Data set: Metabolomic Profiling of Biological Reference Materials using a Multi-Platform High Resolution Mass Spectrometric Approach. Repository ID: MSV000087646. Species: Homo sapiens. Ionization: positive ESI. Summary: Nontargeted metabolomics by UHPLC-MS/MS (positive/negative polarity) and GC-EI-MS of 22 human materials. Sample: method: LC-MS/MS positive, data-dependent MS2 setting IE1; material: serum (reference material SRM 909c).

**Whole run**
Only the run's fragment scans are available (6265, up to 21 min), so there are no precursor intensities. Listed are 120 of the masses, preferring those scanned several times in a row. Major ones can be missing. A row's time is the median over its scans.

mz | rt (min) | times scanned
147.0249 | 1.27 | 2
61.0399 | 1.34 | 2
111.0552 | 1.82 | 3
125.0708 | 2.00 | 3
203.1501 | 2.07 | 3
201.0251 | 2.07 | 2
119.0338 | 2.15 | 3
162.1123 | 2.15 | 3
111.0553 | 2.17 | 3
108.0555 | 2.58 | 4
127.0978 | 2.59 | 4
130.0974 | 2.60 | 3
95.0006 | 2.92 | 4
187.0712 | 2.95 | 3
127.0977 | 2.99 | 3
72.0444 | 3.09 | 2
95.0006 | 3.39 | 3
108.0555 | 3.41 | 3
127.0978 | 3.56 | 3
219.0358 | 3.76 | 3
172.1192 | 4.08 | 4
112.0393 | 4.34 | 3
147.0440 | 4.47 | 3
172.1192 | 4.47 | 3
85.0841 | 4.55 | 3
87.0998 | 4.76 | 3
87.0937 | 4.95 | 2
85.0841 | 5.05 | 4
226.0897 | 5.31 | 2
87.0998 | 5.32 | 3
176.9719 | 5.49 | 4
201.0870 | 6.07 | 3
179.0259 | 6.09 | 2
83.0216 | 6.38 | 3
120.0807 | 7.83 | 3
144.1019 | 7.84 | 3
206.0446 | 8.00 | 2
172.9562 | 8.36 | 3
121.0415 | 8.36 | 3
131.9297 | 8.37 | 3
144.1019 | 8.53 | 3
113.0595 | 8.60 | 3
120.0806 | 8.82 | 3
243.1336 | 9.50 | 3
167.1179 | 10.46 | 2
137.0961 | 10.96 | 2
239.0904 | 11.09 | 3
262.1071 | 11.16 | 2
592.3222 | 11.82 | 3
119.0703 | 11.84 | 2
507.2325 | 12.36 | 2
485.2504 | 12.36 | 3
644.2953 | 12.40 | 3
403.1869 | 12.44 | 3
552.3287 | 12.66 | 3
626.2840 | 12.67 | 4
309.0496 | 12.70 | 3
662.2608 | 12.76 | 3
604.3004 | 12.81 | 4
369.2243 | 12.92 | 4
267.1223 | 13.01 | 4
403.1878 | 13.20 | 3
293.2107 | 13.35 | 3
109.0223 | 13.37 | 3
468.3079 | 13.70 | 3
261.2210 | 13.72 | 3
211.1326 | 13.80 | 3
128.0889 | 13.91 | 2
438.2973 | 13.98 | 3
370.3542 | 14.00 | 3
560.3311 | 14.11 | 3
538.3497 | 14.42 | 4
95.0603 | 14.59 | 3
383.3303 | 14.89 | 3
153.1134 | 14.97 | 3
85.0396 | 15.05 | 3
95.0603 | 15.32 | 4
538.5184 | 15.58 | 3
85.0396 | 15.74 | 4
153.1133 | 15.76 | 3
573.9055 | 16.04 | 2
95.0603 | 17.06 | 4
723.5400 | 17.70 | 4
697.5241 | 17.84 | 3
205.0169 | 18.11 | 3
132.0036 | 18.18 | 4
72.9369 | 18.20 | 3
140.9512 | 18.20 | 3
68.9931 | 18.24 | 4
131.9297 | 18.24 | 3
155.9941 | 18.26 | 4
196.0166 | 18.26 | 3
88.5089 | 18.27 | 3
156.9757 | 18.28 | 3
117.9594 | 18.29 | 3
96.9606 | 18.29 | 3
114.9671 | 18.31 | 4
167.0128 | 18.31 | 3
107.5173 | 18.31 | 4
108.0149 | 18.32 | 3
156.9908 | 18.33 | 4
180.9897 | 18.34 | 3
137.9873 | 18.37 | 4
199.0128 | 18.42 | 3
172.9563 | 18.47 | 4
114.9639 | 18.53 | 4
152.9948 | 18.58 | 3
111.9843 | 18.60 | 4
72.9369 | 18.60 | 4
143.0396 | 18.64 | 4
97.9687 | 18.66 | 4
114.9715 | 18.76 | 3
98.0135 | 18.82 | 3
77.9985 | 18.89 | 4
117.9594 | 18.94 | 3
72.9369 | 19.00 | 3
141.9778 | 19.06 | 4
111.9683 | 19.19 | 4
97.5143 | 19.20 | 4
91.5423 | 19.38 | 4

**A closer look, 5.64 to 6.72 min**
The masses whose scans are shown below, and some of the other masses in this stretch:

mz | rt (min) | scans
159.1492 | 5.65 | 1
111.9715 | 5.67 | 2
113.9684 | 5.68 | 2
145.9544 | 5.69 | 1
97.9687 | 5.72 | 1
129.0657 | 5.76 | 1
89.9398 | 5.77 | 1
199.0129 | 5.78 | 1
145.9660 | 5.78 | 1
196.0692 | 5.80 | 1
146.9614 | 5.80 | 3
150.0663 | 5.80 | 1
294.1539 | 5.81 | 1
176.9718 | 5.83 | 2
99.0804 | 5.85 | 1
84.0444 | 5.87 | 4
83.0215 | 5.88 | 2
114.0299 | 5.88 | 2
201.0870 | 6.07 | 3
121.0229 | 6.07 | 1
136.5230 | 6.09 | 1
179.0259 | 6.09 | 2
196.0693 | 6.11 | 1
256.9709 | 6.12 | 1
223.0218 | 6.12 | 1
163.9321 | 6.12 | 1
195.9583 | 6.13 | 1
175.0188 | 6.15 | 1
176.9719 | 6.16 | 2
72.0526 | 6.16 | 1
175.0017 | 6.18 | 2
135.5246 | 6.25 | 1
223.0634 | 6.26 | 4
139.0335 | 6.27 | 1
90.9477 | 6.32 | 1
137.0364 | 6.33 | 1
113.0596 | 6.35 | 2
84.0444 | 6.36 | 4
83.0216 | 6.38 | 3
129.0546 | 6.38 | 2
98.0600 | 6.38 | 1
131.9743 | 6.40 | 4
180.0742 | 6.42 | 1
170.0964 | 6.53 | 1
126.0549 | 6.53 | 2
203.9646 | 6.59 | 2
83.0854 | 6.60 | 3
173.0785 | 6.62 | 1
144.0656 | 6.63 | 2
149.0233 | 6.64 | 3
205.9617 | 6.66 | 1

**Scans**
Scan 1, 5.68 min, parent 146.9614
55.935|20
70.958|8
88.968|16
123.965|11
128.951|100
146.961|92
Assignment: Reads as inorganic or metal-containing ion.

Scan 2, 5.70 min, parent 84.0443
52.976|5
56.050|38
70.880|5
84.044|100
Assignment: C4H6NO+; most likely C4H5NO as [M+H]+. No structure assigned.
Peak formulas, by exact mass: m/z 56.050 C3H6N+ loss of CO | m/z 84.044 C4H6NO+ precursor

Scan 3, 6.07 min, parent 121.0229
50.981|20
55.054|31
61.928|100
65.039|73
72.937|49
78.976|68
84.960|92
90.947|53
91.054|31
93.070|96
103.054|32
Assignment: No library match. Formula: undetermined. Neutral losses: C3H6 to 78.976.

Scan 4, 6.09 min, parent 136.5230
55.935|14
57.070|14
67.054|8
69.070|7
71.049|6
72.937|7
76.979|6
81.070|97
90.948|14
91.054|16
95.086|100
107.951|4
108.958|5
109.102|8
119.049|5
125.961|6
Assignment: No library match. Formula: undetermined.

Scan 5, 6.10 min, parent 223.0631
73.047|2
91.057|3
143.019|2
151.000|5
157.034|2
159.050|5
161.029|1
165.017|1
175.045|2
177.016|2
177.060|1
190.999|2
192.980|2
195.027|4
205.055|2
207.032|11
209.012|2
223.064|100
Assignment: Reads as metal adduct ion.

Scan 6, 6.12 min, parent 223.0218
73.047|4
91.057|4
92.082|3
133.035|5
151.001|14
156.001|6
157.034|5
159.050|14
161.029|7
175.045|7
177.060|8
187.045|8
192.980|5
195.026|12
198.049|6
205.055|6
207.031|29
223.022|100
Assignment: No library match. Formula: undetermined. Neutral losses: CO to 195.026, HCl to 187.045.

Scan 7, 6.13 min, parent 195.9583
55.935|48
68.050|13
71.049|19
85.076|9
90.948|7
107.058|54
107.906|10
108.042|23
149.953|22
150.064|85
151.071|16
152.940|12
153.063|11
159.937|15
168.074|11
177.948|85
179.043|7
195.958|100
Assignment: Reads as inorganic or metal-containing ion. This scan alone may not settle the call.

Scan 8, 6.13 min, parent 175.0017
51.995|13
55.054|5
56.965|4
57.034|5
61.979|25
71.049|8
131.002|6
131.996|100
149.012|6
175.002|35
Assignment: [M+K]+ of C5H4N4O; best candidate, uncertain: Hypoxanthine, Oc1ncnc2nc[nH]c12. This ion alone may not settle the call.
Peak formulas, by exact mass: m/z 51.995 C3O+• | m/z 131.996 C4H3KN3+ loss of HNCO | m/z 175.002 C5H4KN4O+ precursor

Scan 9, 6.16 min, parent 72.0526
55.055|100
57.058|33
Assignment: Ion formula probably C4H7O+. The selected precursor is its M+1 isotope peak.

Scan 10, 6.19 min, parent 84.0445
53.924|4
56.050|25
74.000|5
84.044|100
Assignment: C4H6NO+; most likely C4H5NO as [M+H]+. No structure assigned. This scan alone may not settle the call.
Candidates for C4H5NO [M+H]+, with the chance of each: 0.07 3-methylideneazetidin-2-one, C=C1CNC1=O | 0.04 allyl isocyanate, C=CCN=C=O | 0.03 3-ethenylaziridin-2-one, C=CC1NC1=O | 0.86 none of these
Peak formulas, by exact mass: m/z 56.050 C3H6N+ loss of CO | m/z 84.044 C4H6NO+ precursor

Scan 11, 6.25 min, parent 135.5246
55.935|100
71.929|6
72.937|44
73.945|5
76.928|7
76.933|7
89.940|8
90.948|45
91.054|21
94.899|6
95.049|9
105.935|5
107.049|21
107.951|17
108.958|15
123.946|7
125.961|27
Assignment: Reads as inorganic or metal-containing ion.

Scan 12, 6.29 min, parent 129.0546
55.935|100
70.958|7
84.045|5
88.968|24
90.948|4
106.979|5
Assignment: Ion formula probably C6H9O3+. Some main peaks are unassigned, so the spectrum may be mixed.

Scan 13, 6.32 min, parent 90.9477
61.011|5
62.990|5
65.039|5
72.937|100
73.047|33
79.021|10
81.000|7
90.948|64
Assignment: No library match. Formula: undetermined. Neutral losses: H2O to 72.937.

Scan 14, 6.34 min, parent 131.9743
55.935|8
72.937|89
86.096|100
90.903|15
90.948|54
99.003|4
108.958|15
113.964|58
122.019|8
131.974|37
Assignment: Probably not a sample metabolite as such: iron adduct ion, FeC2H6NO2+.

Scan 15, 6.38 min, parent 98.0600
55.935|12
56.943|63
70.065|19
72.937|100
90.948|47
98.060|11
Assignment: The ion is C5H8NO+. Some main peaks are unassigned, so the spectrum may be mixed.

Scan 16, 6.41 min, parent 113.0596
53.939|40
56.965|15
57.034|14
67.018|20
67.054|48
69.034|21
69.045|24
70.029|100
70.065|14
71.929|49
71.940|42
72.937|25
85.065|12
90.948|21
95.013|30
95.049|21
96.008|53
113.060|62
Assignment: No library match. Formula: undetermined. Neutral losses: H2O to 95.049, CO to 85.065, CH2O2 to 67.054, C2H6O to 67.018. Small ions: 95.049 C6H7O+, 85.065 C5H9O+, 70.029 C3H4NO+, 69.045 C3H5N2+, 69.034 C4H5O+, 67.054 C5H7+, 67.018 C4H3O+, 57.034 C3H5O+.

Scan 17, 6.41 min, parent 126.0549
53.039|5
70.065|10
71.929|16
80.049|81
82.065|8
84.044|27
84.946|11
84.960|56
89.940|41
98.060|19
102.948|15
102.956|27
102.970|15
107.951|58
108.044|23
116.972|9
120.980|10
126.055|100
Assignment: The ion is C6H8NO2+.

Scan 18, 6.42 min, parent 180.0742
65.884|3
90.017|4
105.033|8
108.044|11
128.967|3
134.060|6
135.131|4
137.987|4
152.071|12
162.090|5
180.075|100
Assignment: Ion formula probably C6H11N3NaO2+. This ion alone may not settle the call.

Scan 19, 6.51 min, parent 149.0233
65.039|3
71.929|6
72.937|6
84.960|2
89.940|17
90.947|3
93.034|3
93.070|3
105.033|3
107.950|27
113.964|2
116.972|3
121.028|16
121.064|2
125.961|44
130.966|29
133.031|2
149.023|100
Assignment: Reads as inorganic or metal-containing ion.

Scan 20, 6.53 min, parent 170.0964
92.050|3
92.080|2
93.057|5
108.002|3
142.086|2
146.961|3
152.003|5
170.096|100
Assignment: Ion formula probably C12H12N+.

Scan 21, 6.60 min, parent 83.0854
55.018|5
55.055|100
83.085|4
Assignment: C6H11+; most likely C6H12O as [M+H-H2O]+. No structure assigned. This scan alone may not settle the call.
Candidates for C6H12O [M+H-H2O]+, with the chance of each: 0.19 3-Hexen-1-ol, CCC=CCCO | 0.08 1-hexen-3-ol, C=CC(O)CCC | 0.05 Cyclohexanol, OC1CCCCC1 | 0.03 3-Methyl-1-penten-3-ol, C=CC(C)(O)CC | 0.65 none of these
Peak formulas, by exact mass: m/z 55.055 C4H7+ loss of C2H4 | m/z 83.085 C6H11+ precursor

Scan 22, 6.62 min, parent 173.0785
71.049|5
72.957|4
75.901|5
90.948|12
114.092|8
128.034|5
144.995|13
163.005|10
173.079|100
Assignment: Ion formula probably C6H14NaO4+. This ion alone may not settle the call.

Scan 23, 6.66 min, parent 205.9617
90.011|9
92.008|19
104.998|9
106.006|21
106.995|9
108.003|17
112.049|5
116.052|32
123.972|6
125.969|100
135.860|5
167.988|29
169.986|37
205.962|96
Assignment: Ion formula probably C4H8Cl2NO2S+. The selected precursor is its M+2 isotope peak.

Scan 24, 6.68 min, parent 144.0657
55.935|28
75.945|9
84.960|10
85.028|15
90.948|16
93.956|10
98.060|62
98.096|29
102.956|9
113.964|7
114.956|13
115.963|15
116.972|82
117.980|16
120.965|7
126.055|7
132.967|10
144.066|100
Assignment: The ion is C6H10NO3+. This scan alone may not settle the call.

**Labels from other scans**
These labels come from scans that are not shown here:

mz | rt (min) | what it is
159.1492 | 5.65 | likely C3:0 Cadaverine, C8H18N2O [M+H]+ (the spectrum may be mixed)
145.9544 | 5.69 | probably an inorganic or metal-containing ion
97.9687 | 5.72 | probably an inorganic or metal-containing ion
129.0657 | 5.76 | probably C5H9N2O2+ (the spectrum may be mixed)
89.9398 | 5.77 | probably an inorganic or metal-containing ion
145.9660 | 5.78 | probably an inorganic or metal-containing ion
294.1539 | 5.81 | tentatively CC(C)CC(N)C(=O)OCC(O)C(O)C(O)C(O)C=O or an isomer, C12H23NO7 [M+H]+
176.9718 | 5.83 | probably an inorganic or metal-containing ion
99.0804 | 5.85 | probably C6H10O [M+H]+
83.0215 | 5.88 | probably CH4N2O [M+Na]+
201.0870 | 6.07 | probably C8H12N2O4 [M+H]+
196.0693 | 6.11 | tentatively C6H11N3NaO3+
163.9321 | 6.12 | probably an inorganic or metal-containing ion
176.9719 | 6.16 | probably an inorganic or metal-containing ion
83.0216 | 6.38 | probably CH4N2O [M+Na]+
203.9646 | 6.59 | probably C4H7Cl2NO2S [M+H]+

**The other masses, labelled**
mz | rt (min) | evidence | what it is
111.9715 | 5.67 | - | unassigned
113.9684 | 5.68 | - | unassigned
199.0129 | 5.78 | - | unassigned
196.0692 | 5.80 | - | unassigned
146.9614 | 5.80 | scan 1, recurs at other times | probably an inorganic or metal-containing ion (perhaps background, or a peak's tail)
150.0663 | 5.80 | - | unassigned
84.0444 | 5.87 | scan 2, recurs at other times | probably C4H5NO [M+H]+ (perhaps background, or a peak's tail)
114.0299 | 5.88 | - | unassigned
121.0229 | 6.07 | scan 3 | unassigned
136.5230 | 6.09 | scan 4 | unassigned
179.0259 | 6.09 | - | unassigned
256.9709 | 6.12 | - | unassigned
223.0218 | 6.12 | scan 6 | unassigned
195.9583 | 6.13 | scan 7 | probably an inorganic or metal-containing ion
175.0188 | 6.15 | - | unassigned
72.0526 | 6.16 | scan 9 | perhaps an isotope peak of C4H7O+
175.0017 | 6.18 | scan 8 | tentatively Hypoxanthine, C5H4N4O [M+K]+
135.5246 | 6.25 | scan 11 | probably an inorganic or metal-containing ion
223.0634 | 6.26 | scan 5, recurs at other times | probably a metal adduct ion (perhaps background, or a peak's tail)
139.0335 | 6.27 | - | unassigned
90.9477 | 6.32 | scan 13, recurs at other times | unassigned (perhaps background, or a peak's tail)
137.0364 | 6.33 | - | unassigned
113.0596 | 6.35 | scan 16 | unassigned
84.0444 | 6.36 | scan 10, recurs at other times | probably C4H5NO [M+H]+ (perhaps background, or a peak's tail)
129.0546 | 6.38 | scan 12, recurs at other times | tentatively C6H9O3+ (the spectrum may be mixed) (perhaps background, or a peak's tail)
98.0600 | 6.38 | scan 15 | probably C5H8NO+ (the spectrum may be mixed)
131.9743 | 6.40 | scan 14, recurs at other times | probably an iron adduct ion (perhaps background, or a peak's tail)
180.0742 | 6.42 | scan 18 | tentatively C6H11N3NaO2+
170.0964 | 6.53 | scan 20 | tentatively C12H12N+
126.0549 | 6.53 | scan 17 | probably C6H8NO2+
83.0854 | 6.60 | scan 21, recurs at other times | probably C6H12O [M+H-H2O]+ (perhaps background, or a peak's tail)
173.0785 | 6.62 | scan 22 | tentatively C6H14NaO4+
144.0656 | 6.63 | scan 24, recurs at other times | probably C6H10NO3+ (perhaps background, or a peak's tail)
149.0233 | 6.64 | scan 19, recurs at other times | probably an inorganic or metal-containing ion (perhaps background, or a peak's tail)
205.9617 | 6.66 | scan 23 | perhaps an isotope peak of C4H8Cl2NO2S+